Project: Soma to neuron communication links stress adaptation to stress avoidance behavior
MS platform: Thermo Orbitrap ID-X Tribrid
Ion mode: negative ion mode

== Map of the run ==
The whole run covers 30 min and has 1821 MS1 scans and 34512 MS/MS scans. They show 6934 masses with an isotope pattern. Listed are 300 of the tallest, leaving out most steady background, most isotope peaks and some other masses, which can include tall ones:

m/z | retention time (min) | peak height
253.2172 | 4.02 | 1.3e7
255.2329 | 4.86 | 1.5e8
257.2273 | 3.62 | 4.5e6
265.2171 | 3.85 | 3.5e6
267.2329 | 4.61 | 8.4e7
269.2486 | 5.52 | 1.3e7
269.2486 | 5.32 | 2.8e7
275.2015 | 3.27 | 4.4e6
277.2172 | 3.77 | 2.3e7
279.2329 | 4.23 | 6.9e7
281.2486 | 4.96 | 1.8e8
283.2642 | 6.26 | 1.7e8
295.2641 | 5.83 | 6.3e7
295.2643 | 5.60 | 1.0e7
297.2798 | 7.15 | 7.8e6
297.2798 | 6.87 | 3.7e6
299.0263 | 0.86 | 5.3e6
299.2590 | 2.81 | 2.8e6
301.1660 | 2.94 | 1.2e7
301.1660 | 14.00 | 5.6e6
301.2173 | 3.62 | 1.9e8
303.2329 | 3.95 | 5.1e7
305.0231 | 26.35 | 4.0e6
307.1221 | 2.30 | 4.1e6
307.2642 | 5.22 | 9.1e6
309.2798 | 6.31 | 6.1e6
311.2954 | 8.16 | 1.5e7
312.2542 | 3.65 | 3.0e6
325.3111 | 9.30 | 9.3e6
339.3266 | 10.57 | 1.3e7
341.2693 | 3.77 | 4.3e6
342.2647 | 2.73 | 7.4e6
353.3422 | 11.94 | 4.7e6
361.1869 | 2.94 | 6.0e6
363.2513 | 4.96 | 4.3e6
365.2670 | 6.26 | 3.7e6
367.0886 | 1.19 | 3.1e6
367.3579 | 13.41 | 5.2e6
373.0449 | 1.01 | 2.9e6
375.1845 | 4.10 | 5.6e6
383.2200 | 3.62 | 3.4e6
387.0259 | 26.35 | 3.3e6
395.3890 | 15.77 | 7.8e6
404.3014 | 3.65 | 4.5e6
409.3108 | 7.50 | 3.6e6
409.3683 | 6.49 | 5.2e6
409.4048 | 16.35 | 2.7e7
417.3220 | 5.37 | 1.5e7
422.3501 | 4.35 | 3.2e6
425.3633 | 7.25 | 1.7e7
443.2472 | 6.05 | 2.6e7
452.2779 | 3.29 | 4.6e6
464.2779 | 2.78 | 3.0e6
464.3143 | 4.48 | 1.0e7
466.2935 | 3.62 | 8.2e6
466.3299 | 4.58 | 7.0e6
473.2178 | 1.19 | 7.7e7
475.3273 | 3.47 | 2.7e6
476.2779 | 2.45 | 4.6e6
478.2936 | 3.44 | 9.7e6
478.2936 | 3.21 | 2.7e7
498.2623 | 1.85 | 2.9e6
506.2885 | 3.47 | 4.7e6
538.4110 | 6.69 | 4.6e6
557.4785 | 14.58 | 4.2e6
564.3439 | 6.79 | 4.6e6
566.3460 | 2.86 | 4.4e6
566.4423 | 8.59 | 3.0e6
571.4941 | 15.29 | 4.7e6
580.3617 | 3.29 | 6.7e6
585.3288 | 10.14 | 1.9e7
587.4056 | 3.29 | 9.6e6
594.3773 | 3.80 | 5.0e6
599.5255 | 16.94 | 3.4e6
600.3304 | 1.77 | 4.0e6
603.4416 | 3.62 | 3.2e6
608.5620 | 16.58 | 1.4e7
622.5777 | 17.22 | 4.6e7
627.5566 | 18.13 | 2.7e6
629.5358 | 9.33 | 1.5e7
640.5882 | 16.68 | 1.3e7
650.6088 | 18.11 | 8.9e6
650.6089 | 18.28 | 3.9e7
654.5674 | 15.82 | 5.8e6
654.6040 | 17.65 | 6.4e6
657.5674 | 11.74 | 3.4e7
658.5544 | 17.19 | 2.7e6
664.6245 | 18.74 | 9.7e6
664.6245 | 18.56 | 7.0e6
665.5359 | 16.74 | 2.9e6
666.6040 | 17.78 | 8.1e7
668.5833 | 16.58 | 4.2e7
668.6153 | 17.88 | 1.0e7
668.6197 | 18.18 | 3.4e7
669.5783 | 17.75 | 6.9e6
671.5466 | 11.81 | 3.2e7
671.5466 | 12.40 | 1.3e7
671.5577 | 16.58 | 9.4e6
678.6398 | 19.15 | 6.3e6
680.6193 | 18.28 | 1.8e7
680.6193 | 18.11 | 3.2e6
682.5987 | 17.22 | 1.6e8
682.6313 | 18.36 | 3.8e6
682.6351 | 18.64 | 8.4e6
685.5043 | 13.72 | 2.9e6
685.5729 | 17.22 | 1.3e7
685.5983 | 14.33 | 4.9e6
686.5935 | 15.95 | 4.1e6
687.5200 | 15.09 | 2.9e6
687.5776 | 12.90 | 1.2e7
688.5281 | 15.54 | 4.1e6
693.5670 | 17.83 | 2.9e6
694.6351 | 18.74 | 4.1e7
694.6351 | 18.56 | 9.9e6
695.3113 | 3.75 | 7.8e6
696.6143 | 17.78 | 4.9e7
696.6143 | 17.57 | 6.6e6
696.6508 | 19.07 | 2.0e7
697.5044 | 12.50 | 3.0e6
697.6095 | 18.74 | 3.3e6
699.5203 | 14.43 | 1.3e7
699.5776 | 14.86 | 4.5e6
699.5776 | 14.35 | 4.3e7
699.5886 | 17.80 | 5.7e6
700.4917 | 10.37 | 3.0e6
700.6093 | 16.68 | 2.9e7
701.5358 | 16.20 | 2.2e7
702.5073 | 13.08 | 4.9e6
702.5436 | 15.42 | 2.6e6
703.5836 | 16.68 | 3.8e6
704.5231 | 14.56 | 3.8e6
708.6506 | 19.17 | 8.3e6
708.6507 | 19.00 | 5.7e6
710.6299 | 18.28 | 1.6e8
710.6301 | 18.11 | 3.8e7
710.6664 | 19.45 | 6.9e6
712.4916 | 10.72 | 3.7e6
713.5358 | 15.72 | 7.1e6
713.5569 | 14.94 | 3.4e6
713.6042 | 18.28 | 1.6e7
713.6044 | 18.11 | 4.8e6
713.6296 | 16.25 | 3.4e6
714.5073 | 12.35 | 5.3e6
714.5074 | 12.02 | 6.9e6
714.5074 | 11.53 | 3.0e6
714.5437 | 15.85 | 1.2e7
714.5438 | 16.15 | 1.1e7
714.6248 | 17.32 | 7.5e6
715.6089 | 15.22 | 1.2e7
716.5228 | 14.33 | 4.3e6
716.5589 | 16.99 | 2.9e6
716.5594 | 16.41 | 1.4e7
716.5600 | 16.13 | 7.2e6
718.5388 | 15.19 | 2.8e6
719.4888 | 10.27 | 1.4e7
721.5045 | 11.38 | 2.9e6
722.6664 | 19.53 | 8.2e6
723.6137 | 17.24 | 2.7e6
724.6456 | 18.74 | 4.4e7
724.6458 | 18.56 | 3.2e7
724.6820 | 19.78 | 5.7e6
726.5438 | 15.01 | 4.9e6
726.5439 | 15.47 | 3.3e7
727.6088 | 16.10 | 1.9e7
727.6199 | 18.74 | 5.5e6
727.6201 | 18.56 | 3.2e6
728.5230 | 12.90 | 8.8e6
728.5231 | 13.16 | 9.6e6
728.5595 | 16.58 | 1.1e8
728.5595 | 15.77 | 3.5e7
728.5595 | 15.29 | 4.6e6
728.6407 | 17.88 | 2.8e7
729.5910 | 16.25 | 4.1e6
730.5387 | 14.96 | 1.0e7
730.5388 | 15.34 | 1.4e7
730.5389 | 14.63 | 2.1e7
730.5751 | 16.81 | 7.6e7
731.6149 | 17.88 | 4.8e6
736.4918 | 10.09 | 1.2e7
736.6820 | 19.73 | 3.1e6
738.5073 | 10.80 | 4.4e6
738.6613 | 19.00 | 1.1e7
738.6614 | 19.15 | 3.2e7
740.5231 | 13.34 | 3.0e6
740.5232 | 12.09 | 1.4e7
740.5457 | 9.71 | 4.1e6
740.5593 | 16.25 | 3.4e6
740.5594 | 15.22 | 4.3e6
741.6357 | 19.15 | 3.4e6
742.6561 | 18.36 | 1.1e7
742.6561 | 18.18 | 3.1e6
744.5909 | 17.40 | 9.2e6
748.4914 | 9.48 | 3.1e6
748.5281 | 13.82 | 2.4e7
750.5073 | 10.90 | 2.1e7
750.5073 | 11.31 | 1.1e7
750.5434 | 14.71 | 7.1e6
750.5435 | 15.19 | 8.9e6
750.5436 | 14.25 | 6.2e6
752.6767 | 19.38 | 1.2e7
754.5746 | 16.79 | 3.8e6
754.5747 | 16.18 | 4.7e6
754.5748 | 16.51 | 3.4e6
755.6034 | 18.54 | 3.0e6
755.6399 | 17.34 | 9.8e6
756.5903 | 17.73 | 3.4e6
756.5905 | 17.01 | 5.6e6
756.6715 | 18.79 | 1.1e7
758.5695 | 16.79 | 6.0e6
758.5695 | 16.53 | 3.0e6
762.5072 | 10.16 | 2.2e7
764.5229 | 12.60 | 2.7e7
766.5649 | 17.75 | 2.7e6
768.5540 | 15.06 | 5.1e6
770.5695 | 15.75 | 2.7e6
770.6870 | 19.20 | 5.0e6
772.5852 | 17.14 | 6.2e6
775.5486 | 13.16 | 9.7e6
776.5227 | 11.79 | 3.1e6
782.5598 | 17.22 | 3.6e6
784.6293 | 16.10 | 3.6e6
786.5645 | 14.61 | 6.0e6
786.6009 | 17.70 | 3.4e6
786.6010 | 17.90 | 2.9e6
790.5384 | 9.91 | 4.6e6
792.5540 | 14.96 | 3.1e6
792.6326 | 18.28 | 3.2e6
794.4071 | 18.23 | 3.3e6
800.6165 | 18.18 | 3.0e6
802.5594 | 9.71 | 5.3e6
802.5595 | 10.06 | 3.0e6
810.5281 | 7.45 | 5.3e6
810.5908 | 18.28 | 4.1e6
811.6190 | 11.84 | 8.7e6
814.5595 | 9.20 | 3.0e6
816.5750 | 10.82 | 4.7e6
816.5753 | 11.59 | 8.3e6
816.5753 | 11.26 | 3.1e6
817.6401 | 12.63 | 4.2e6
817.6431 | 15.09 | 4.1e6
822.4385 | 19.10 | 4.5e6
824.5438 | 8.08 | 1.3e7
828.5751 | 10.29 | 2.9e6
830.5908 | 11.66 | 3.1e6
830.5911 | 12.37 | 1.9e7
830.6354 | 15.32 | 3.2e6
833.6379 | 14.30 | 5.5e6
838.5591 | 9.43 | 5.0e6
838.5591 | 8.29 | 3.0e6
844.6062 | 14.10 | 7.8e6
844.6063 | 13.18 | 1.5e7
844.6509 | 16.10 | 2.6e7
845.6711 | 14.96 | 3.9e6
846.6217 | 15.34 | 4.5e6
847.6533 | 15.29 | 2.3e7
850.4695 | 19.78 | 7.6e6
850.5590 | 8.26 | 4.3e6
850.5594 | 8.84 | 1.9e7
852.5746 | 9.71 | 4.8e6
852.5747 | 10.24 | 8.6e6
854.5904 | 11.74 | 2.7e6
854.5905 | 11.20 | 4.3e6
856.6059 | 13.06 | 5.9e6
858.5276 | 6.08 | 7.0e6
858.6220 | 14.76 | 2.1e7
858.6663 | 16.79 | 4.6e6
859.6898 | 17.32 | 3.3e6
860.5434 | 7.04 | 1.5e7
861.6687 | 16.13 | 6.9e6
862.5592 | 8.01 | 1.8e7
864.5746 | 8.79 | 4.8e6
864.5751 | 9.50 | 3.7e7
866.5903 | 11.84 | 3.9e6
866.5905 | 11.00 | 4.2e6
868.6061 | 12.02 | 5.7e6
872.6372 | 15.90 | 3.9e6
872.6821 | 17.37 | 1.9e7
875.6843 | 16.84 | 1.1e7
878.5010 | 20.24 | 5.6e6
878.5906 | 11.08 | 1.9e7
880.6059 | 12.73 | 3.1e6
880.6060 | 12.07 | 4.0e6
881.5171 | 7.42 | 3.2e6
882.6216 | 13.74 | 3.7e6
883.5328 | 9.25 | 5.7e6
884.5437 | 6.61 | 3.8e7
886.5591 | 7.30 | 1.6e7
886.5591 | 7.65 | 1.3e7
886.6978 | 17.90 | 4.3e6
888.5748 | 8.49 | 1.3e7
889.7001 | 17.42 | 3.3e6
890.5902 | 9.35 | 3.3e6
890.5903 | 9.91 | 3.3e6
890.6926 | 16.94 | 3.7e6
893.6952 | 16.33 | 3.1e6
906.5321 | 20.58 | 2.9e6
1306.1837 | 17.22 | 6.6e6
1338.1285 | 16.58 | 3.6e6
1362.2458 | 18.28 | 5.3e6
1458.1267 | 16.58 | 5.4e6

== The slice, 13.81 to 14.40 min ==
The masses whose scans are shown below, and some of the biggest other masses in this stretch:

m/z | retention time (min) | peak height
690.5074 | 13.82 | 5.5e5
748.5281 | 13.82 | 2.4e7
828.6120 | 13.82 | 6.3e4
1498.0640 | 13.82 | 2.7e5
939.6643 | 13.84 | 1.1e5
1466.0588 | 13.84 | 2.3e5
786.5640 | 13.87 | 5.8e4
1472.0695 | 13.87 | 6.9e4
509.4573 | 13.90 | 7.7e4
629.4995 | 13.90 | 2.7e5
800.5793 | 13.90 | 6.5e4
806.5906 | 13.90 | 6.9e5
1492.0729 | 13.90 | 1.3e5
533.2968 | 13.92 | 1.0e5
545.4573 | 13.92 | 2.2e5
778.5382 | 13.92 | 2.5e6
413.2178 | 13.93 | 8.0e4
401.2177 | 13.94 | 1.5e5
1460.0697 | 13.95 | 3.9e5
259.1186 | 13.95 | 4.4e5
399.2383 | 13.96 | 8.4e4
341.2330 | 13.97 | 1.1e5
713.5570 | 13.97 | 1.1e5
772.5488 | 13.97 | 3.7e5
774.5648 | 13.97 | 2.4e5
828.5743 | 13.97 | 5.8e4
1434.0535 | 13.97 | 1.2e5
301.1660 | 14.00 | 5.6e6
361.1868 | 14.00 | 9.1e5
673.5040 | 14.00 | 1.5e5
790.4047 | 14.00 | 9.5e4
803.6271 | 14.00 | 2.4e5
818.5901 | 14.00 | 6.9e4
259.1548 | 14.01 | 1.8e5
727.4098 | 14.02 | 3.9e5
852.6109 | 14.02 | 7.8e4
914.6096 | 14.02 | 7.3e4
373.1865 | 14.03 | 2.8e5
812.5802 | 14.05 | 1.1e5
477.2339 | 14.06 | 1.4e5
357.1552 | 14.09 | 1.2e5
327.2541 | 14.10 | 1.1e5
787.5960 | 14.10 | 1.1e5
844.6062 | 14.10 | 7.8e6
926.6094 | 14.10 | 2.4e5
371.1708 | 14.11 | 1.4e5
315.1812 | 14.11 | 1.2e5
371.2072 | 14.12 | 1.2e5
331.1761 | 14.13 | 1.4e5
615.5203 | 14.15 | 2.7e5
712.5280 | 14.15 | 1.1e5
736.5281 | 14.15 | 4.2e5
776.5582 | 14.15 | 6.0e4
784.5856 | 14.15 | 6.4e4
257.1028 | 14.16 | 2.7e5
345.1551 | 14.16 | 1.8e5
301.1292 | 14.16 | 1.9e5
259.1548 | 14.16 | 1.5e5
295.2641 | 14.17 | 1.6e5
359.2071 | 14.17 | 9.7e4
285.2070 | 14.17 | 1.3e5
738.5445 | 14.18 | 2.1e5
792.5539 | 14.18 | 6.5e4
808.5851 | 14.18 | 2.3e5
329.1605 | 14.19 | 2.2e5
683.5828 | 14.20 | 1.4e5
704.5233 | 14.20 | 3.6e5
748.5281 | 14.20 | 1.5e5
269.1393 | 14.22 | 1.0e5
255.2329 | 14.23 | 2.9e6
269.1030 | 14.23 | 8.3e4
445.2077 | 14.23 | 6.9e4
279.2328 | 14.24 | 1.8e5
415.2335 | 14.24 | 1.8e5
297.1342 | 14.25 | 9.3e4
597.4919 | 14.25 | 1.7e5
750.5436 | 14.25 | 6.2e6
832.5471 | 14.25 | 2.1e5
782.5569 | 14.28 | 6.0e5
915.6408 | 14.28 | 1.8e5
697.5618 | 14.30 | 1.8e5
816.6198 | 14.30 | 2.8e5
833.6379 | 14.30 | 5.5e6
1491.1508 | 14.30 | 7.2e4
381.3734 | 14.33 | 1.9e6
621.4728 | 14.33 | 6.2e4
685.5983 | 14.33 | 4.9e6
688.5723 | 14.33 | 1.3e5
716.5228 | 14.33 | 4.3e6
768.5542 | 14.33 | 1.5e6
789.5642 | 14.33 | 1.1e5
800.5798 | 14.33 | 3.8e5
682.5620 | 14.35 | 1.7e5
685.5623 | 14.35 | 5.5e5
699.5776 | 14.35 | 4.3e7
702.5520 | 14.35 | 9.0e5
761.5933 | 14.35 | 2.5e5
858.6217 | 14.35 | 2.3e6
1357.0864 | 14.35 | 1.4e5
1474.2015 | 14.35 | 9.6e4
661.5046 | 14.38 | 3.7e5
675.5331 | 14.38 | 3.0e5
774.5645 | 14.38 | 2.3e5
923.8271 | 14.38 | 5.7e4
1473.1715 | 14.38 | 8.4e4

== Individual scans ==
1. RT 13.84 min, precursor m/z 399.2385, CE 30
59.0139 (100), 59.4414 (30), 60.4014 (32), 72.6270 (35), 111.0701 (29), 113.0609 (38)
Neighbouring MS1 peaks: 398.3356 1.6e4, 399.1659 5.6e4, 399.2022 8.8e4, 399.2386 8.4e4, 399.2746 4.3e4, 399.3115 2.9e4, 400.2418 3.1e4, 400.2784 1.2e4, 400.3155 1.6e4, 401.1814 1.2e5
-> Ion formula probably C21H35O7-. The spectrum may be mixed.
Peak formulas, by exact mass:
113.0609: C6H9O2-
59.0139: C2H3O2-

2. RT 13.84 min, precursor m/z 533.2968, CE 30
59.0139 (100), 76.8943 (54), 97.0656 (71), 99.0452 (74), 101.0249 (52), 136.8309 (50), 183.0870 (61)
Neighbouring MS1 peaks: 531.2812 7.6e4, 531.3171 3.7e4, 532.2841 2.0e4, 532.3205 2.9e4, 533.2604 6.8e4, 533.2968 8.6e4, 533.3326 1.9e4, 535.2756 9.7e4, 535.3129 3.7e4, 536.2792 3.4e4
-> Ion formula probably C26H45O11-. Another ion of the same compound would help confirm this. The spectrum may be mixed.
Peak formulas, by exact mass:
183.0870: C6H15O6-
101.0249: C4H5O3-
99.0452: C5H7O2-
97.0656: C6H9O-
59.0139: C2H3O2-

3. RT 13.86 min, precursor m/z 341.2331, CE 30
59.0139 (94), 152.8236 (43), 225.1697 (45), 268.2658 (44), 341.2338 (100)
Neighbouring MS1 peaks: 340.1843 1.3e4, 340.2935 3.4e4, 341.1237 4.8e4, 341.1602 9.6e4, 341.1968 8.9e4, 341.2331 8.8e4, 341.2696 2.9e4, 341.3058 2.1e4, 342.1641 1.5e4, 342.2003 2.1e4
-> Ion formula probably C19H33O5-. The spectrum may be mixed.

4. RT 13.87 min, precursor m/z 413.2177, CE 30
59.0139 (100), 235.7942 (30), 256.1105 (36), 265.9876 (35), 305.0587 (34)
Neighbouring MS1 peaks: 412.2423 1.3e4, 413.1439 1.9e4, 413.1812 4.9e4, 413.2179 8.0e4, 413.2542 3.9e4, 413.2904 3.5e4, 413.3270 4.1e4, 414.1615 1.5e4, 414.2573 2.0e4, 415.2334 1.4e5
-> Ion formula probably C21H33O8-. Much of the strong signal is not assigned to this ion. The spectrum may be mixed.

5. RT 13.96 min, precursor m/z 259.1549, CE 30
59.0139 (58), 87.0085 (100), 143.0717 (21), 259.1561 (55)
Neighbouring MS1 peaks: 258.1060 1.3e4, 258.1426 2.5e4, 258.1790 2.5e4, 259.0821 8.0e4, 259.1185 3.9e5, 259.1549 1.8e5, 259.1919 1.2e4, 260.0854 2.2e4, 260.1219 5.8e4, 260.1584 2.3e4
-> Ion formula C13H23O5-; adduct and structure open.
Peak formulas, by exact mass:
259.1561: precursor
143.0717: C7H11O3-
87.0085: C3H3O3-
59.0139: C2H3O2-

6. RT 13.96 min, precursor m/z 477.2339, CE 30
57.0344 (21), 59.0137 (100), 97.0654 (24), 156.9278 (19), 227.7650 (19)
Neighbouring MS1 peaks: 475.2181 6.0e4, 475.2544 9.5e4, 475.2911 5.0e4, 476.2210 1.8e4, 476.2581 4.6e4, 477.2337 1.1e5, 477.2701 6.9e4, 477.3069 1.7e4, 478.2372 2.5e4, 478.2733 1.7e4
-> Ion formula C22H37O11-; adduct and structure open.
Peak formulas, by exact mass:
97.0654: C6H9O-
59.0137: C2H3O2-
57.0344: C3H5O-

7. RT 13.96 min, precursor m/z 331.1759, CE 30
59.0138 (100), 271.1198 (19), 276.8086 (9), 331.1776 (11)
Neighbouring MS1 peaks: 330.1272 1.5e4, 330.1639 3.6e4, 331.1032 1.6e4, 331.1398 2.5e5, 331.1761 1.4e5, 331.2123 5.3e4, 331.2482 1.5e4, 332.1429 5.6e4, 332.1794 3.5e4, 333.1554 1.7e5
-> Ion formula C16H27O7-; adduct and structure open.
Peak formulas, by exact mass:
331.1776: precursor
59.0138: C2H3O2-

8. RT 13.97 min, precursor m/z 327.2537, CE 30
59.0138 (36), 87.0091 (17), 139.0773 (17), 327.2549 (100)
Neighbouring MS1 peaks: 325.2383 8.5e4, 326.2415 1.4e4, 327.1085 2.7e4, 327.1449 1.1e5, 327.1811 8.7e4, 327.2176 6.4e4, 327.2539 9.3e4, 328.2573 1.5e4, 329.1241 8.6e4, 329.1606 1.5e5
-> Ion formula C19H35O4-; adduct and structure open.
Peak formulas, by exact mass:
327.2549: precursor
139.0773: C8H11O2-
87.0091: C3H3O3-
59.0138: C2H3O2-

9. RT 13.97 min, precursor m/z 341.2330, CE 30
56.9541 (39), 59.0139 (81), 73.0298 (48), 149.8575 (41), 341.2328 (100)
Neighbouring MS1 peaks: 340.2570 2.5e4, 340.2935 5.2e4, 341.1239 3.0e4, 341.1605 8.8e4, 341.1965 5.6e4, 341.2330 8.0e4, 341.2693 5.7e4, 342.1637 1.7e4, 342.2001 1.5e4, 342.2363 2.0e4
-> Ion formula C19H33O5-; adduct and structure open.
Peak formulas, by exact mass:
341.2328: precursor
73.0298: C3H5O2-
59.0139: C2H3O2-

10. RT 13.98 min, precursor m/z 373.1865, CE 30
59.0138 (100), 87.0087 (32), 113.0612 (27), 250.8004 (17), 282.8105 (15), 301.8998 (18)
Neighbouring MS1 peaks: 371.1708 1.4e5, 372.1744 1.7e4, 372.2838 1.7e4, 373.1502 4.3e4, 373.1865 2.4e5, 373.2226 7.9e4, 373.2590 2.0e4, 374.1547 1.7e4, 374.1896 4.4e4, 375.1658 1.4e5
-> Ion formula C18H29O8-; adduct and structure open.
Peak formulas, by exact mass:
113.0612: C6H9O2-
87.0087: C3H3O3-
59.0138: C2H3O2-

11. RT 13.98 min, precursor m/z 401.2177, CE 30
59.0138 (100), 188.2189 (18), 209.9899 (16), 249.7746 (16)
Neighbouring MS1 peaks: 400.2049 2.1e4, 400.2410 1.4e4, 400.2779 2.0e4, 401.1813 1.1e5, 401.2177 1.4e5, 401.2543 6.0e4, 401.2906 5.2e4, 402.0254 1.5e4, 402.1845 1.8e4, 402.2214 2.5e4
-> Ion formula C20H33O8-; adduct and structure open.
Peak formulas, by exact mass:
59.0138: C2H3O2-

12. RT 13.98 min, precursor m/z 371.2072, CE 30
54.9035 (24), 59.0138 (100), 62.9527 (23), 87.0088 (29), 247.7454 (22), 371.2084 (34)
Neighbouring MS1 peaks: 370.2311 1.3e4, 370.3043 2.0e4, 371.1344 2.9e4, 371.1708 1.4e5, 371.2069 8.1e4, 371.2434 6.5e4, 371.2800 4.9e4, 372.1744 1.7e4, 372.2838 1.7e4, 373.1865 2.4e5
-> Ion formula C19H31O7-; adduct and structure open.
Peak formulas, by exact mass:
371.2084: precursor
87.0088: C3H3O3-
59.0138: C2H3O2-

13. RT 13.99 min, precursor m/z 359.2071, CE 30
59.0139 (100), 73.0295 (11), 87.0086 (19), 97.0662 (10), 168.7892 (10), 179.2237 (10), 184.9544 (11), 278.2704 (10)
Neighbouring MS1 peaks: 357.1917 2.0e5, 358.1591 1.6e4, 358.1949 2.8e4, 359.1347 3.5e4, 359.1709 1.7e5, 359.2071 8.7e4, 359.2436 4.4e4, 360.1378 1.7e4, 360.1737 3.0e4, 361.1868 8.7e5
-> Ion formula C18H31O7-; adduct and structure open.
Peak formulas, by exact mass:
97.0662: C6H9O-
87.0086: C3H3O3-
73.0295: C3H5O2-
59.0139: C2H3O2-

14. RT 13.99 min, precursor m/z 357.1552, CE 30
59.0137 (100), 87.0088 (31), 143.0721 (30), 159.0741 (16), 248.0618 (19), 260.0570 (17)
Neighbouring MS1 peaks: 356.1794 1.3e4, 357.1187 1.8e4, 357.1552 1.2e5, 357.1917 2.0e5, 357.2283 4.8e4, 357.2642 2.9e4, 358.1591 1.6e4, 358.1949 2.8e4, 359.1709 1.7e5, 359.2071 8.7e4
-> Ion formula C17H25O8-; adduct and structure open.
Peak formulas, by exact mass:
143.0721: C7H11O3-
87.0088: C3H3O3-
59.0137: C2H3O2-

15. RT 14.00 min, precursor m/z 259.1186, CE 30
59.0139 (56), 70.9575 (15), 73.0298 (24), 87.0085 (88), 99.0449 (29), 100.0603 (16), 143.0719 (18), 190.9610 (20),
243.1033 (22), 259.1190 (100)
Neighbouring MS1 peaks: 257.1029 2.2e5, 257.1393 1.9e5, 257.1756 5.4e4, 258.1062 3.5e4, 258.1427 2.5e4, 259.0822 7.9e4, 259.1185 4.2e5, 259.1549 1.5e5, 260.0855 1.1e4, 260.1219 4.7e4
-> Ion formula C12H19O6-; adduct and structure open.
Peak formulas, by exact mass:
259.1190: precursor
143.0719: C7H11O3-
99.0449: C5H7O2-
87.0085: C3H3O3-
73.0298: C3H5O2-
59.0139: C2H3O2-

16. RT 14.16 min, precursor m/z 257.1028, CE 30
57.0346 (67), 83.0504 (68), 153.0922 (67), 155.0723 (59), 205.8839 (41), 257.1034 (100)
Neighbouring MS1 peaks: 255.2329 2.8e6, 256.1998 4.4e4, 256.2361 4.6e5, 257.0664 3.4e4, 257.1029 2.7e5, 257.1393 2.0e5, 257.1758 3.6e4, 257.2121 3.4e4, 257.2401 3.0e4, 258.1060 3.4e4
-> Ion formula C12H17O6-; adduct and structure open.
Peak formulas, by exact mass:
257.1034: precursor
155.0723: C8H11O3-
153.0922: C9H13O2-
83.0504: C5H7O-
57.0346: C3H5O-
Chance of each structure for C12H18O6 [M-H]-:
oxiran-2-ylmethyl 7-(oxiran-2-yloxy)-6-oxoheptanoate, O=C(CCCCC(=O)OCC1CO1)COC1CO1 0.18
2,7-diacetyloctanedioic acid, CC(=O)C(CCCCC(C(C)=O)C(=O)O)C(=O)O 0.12
3-acetyloxy-4-hydroxy-6-oxodec-4-enoic acid, CCCCC(=O)C=C(O)C(CC(=O)O)OC(C)=O 0.06
something else 0.64

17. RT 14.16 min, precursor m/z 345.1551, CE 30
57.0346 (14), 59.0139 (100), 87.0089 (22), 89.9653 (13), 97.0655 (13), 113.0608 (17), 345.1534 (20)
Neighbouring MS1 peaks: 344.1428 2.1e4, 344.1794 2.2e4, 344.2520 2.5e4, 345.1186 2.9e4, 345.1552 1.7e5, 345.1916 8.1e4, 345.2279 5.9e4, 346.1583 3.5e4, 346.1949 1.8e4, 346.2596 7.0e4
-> Ion formula C16H25O8-; adduct and structure open.
Peak formulas, by exact mass:
345.1534: precursor
113.0608: C6H9O2-
97.0655: C6H9O-
87.0089: C3H3O3-
59.0139: C2H3O2-
57.0346: C3H5O-

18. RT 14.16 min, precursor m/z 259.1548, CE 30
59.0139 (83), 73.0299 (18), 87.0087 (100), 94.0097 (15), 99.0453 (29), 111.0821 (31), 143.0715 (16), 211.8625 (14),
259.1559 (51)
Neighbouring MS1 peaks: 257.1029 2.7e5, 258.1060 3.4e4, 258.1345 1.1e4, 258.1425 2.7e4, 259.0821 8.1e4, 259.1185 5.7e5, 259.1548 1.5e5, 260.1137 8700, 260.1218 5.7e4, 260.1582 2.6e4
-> Ion formula C13H23O5-; adduct and structure open.
Peak formulas, by exact mass:
259.1559: precursor
143.0715: C7H11O3-
111.0821: C7H11O-
99.0453: C5H7O2-
87.0087: C3H3O3-
73.0299: C3H5O2-
59.0139: C2H3O2-

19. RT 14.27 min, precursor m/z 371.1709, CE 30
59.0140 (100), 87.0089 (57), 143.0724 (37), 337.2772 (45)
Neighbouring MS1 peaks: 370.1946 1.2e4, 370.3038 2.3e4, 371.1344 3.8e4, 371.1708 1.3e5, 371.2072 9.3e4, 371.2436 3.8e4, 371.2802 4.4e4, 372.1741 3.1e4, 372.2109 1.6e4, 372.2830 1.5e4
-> Ion formula probably C18H27O8-. The spectrum may be mixed.
Peak formulas, by exact mass:
87.0089: C3H3O3-
59.0140: C2H3O2-

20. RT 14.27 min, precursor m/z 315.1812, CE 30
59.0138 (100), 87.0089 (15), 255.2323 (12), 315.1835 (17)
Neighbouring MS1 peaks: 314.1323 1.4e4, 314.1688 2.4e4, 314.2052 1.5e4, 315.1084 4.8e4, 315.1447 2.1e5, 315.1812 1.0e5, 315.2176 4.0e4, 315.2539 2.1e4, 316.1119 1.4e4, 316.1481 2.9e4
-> Ion formula probably C16H27O6-. The spectrum may be mixed.
Peak formulas, by exact mass:
315.1835: precursor
87.0089: C3H3O3-
59.0138: C2H3O2-

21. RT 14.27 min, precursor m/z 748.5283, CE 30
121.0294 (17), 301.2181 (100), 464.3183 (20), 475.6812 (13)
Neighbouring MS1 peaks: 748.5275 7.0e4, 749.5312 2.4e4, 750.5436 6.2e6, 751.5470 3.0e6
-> Probably PE O-38:6, C43H76NO7P, as [M-H]-.
Peak formulas, by exact mass:
301.2181: C20H29O2-
121.0294: C7H5O2-

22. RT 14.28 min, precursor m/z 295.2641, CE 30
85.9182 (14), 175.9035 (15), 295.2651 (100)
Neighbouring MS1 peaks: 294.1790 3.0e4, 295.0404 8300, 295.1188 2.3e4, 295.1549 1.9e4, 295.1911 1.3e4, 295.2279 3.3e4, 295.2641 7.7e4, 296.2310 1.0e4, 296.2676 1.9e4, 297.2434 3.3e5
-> Ion formula probably C19H35O2-. A better scan would help confirm this. The spectrum may be mixed.

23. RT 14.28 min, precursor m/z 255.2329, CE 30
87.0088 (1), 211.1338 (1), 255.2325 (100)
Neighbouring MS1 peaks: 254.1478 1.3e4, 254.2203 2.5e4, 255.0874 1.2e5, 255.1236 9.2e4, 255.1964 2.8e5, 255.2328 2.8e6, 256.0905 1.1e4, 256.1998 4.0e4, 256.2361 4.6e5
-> Ion formula probably C16H31O2-. A better scan would help confirm this.

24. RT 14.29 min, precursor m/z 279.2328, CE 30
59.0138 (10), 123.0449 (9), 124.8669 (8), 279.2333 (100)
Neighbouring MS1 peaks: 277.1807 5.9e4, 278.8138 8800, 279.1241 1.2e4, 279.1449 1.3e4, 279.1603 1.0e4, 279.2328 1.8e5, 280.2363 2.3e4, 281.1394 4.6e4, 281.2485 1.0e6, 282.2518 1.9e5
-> Ion formula probably C18H31O2-. Another ion of the same compound would help confirm this.
Peak formulas, by exact mass:
279.2333: precursor
123.0449: C7H7O2-
59.0138: C2H3O2-

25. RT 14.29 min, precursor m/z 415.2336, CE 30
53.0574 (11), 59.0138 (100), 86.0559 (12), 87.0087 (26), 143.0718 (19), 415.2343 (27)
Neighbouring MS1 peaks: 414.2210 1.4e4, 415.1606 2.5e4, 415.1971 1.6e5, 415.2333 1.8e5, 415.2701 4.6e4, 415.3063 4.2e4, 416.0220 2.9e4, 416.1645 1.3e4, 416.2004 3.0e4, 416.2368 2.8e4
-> Ion formula probably C21H35O8-. The spectrum may be mixed.
Peak formulas, by exact mass:
415.2343: precursor
143.0718: C7H11O3-
87.0087: C3H3O3-
59.0138: C2H3O2-

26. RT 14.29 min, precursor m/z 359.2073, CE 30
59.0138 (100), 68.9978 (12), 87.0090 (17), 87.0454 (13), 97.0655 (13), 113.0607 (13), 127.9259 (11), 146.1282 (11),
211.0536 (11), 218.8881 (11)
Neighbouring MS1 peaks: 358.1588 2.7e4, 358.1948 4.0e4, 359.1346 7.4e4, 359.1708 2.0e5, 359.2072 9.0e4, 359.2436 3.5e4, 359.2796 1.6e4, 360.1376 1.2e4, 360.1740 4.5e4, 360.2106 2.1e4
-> Ion formula C18H31O7-; adduct and structure open.
Peak formulas, by exact mass:
113.0607: C6H9O2-
97.0655: C6H9O-
87.0454: C4H7O2-
87.0090: C3H3O3-
68.9978: C3HO2-
59.0138: C2H3O2-

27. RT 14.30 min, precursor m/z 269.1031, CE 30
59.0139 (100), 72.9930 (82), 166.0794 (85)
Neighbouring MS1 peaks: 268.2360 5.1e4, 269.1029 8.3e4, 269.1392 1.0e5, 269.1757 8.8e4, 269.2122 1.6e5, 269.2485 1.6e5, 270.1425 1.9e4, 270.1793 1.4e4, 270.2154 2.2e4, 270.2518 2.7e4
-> Ion formula probably C13H17O6-. A better scan would help confirm this. The spectrum may be mixed.
Peak formulas, by exact mass:
72.9930: C2HO3-
59.0139: C2H3O2-

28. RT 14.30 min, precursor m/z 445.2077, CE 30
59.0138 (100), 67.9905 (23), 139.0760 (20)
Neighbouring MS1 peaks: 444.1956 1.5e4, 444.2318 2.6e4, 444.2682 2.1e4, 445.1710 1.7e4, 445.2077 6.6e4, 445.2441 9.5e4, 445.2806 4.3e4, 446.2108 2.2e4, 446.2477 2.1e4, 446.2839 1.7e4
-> Ion formula probably C21H33O10-. A better scan would help confirm this. The spectrum may be mixed.
Peak formulas, by exact mass:
139.0760: C8H11O2-
67.9905: C3O2-•
59.0138: C2H3O2-

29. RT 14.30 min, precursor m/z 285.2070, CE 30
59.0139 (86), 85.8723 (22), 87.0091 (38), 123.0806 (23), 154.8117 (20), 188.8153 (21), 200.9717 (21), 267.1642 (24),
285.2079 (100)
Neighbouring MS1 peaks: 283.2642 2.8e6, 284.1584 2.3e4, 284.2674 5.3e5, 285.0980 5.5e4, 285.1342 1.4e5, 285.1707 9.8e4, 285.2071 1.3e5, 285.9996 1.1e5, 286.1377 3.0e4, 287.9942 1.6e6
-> Ion formula C16H29O4-; adduct and structure open.
Peak formulas, by exact mass:
285.2079: precursor
123.0806: C8H11O-
87.0091: C3H3O3-
59.0139: C2H3O2-

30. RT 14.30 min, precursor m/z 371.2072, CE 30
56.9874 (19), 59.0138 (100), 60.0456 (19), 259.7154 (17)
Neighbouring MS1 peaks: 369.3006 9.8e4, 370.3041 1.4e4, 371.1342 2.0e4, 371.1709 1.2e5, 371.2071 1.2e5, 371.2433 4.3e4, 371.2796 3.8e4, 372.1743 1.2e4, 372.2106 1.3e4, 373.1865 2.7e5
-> Ion formula probably C19H31O7-. The spectrum may be mixed.
Peak formulas, by exact mass:
59.0138: C2H3O2-

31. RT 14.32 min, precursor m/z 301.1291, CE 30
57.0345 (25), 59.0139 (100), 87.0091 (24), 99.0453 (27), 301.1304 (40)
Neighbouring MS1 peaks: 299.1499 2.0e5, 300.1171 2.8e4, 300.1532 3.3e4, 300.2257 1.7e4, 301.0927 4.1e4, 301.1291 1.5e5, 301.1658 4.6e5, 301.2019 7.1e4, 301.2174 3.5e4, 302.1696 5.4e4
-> Ion formula probably C14H21O7-. The spectrum may be mixed.
Peak formulas, by exact mass:
301.1304: precursor
99.0453: C5H7O2-
87.0091: C3H3O3-
59.0139: C2H3O2-
57.0345: C3H5O-

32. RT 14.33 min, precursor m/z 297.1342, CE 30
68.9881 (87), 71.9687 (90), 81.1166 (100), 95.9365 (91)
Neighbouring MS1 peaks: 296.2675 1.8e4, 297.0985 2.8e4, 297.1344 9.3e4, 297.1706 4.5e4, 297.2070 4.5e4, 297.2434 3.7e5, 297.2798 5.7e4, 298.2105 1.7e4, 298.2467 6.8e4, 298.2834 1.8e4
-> Ion formula probably C15H21O6-. A better scan would help confirm this. The spectrum may be mixed.

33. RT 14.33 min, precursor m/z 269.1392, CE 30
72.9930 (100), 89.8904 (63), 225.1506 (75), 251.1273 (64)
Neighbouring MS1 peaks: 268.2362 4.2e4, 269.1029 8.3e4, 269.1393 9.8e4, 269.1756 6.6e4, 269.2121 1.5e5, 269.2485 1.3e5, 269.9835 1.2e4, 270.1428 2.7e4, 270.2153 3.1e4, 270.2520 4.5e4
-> Ion formula C14H21O5-; adduct and structure open.
Peak formulas, by exact mass:
225.1506: C13H21O3-
72.9930: C2HO3-
Chance of each structure for C14H22O5 [M-H]-:
Peniciisocoumarin A, CC(O)CCCC1CC2CC(O)CC(O)=C2C(=O)O1 0.18
O=C(O)C(O)C(C(=O)O)C12CCCCC1CCCC2 0.03
CC1CCC2OC2C1CC(CCCC(=O)O)C(=O)O 0.03
something else 0.76

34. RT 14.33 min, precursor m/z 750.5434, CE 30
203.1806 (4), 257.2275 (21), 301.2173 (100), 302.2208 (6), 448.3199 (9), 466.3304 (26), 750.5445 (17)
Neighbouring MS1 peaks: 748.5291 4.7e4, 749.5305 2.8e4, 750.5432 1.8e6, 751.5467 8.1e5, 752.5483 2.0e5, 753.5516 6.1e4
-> Ion C43H77NO7P-, likely [M-H]- of C43H78NO7P; structure open.
Peak formulas, by exact mass:
750.5445: precursor
466.3304: C23H49NO6P-
448.3199: C23H47NO5P-
301.2173: C20H29O2-
257.2275: C19H29-
203.1806: C15H23-

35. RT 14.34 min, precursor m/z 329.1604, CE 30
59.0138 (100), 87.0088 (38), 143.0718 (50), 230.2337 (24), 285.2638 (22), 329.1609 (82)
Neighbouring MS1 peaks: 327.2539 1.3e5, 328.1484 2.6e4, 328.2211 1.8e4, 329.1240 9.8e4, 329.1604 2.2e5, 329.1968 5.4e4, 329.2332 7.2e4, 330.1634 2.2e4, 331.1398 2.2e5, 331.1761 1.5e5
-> Ion formula probably C16H25O7-. The spectrum may be mixed.
Peak formulas, by exact mass:
329.1609: precursor
143.0718: C7H11O3-
87.0088: C3H3O3-
59.0138: C2H3O2-

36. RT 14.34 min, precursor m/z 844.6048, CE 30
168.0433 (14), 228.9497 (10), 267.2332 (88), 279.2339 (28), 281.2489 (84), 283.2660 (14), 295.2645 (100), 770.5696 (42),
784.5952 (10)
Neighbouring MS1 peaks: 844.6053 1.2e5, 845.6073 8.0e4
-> Level 3: PC 36:2 | C44H84NO8P | [M+CH3COO]-.
Peak formulas, by exact mass:
770.5696: C43H81NO8P-
295.2645: C19H35O2-
281.2489: C18H33O2-
279.2339: C18H31O2-
267.2332: C17H31O2-
168.0433: C4H11NO4P-

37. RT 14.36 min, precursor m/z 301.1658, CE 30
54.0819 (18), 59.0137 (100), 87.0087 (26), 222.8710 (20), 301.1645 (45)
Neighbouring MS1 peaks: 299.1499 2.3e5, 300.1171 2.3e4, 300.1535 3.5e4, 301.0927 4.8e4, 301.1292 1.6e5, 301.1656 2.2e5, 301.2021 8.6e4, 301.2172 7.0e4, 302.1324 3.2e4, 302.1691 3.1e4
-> Ion formula C15H25O6-; adduct and structure open.
Peak formulas, by exact mass:
301.1645: precursor
87.0087: C3H3O3-
59.0137: C2H3O2-

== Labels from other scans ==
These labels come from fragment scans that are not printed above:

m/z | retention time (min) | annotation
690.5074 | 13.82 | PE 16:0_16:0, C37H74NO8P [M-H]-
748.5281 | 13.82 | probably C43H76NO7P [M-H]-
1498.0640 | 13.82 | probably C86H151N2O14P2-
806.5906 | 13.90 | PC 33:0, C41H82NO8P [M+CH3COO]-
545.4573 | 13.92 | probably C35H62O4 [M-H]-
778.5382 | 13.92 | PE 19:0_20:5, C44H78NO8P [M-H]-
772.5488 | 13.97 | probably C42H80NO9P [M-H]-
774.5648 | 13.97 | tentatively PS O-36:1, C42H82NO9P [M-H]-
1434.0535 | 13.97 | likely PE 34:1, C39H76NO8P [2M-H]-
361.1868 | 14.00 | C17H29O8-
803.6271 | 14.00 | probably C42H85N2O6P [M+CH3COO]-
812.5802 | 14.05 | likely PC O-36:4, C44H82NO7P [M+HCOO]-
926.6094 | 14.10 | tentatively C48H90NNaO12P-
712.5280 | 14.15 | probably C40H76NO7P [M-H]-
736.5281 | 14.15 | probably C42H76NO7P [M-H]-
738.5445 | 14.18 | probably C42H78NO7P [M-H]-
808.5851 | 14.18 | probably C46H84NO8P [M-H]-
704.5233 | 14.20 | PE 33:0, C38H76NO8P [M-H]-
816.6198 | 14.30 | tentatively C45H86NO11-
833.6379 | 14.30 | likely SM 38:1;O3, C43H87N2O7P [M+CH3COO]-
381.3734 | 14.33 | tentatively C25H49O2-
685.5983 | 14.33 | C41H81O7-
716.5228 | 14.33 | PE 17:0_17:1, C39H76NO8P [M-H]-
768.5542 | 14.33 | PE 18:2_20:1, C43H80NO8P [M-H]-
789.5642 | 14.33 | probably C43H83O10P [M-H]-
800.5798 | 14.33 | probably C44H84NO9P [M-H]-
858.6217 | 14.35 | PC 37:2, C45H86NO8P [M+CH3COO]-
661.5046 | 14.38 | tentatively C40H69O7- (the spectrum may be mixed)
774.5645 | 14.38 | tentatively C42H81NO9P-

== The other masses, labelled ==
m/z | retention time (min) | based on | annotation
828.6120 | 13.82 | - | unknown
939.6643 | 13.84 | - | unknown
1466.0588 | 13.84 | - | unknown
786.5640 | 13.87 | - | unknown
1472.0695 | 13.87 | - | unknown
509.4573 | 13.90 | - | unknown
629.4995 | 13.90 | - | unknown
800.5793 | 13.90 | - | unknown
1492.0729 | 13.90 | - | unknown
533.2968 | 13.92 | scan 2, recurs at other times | tentatively C26H45O11- (the spectrum may be mixed) (perhaps background, or a peak's tail)
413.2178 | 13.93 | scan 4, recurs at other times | tentatively C21H33O8- (the spectrum may be mixed) (perhaps background, or a peak's tail)
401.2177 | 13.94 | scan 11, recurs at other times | C20H33O8- (perhaps background, or a peak's tail)
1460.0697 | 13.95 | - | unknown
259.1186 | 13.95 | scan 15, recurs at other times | C12H19O6- (perhaps background, or a peak's tail)
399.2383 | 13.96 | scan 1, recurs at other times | tentatively C21H35O7- (the spectrum may be mixed) (perhaps background, or a peak's tail)
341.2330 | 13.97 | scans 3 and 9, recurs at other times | tentatively C19H33O5- (the spectrum may be mixed) (perhaps background, or a peak's tail)
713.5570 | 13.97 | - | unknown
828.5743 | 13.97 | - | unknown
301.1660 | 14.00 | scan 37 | C15H25O6-
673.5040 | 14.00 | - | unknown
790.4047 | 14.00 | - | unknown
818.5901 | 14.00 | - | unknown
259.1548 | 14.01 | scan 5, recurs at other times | C13H23O5- (perhaps background, or a peak's tail)
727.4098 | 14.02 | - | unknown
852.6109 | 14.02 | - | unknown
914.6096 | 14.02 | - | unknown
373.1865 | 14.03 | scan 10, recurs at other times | C18H29O8- (perhaps background, or a peak's tail)
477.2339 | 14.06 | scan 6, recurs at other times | C22H37O11- (perhaps background, or a peak's tail)
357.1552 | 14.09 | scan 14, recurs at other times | C17H25O8- (perhaps background, or a peak's tail)
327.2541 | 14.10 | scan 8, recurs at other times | C19H35O4- (perhaps background, or a peak's tail)
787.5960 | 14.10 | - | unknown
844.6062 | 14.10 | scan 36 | PC 36:2, C44H84NO8P [M+CH3COO]-
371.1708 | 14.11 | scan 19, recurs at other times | tentatively C18H27O8- (the spectrum may be mixed) (perhaps background, or a peak's tail)
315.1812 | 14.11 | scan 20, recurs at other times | tentatively C16H27O6- (the spectrum may be mixed) (perhaps background, or a peak's tail)
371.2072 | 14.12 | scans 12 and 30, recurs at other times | C19H31O7- (perhaps background, or a peak's tail)
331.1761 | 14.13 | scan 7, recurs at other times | C16H27O7- (perhaps background, or a peak's tail)
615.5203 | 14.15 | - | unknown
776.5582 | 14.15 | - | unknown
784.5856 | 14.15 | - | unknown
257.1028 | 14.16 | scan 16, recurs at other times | C12H17O6- (perhaps background, or a peak's tail)
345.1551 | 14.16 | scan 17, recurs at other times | C16H25O8- (perhaps background, or a peak's tail)
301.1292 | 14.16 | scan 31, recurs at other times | tentatively C14H21O7- (the spectrum may be mixed) (perhaps background, or a peak's tail)
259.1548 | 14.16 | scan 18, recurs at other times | C13H23O5- (perhaps background, or a peak's tail)
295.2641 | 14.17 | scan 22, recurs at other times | tentatively C19H35O2- (the spectrum may be mixed) (perhaps background, or a peak's tail)
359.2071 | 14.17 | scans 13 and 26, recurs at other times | C18H31O7- (perhaps background, or a peak's tail)
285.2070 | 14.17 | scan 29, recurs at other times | C16H29O4- (perhaps background, or a peak's tail)
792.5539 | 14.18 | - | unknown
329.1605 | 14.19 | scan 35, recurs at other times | tentatively C16H25O7- (the spectrum may be mixed) (perhaps background, or a peak's tail)
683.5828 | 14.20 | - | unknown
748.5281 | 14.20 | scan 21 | likely PE O-38:6, C43H76NO7P [M-H]-
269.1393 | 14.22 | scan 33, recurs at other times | C14H21O5- (perhaps background, or a peak's tail)
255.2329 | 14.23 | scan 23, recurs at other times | tentatively C16H31O2- (perhaps background, or a peak's tail)
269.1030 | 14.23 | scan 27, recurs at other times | tentatively C13H17O6- (the spectrum may be mixed) (perhaps background, or a peak's tail)
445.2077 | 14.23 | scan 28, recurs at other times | tentatively C21H33O10- (the spectrum may be mixed) (perhaps background, or a peak's tail)
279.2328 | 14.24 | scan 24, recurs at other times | tentatively C18H31O2- (perhaps background, or a peak's tail)
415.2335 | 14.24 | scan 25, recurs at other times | tentatively C21H35O8- (the spectrum may be mixed) (perhaps background, or a peak's tail)
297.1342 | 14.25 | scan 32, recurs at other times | tentatively C15H21O6- (the spectrum may be mixed) (perhaps background, or a peak's tail)
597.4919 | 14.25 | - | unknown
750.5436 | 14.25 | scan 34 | probably C43H78NO7P [M-H]-
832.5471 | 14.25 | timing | probably [M-H+CH3COONa]- of the molecule that gives 750.5436 (C43H78NO7P)
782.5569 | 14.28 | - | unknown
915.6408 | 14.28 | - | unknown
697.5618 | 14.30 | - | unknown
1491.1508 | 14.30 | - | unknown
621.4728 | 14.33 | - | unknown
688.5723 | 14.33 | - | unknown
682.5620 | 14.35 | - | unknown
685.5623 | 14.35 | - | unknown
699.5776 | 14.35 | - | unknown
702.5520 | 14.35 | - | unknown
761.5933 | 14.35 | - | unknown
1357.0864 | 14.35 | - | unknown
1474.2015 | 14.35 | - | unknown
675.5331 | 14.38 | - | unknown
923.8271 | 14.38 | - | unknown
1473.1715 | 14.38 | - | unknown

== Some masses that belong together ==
- At 14.25 min, 2 masses probably come from one molecule, C43H78NO7P: 750.5436 [M-H]- and 832.5471 [M-H+CH3COONa]-.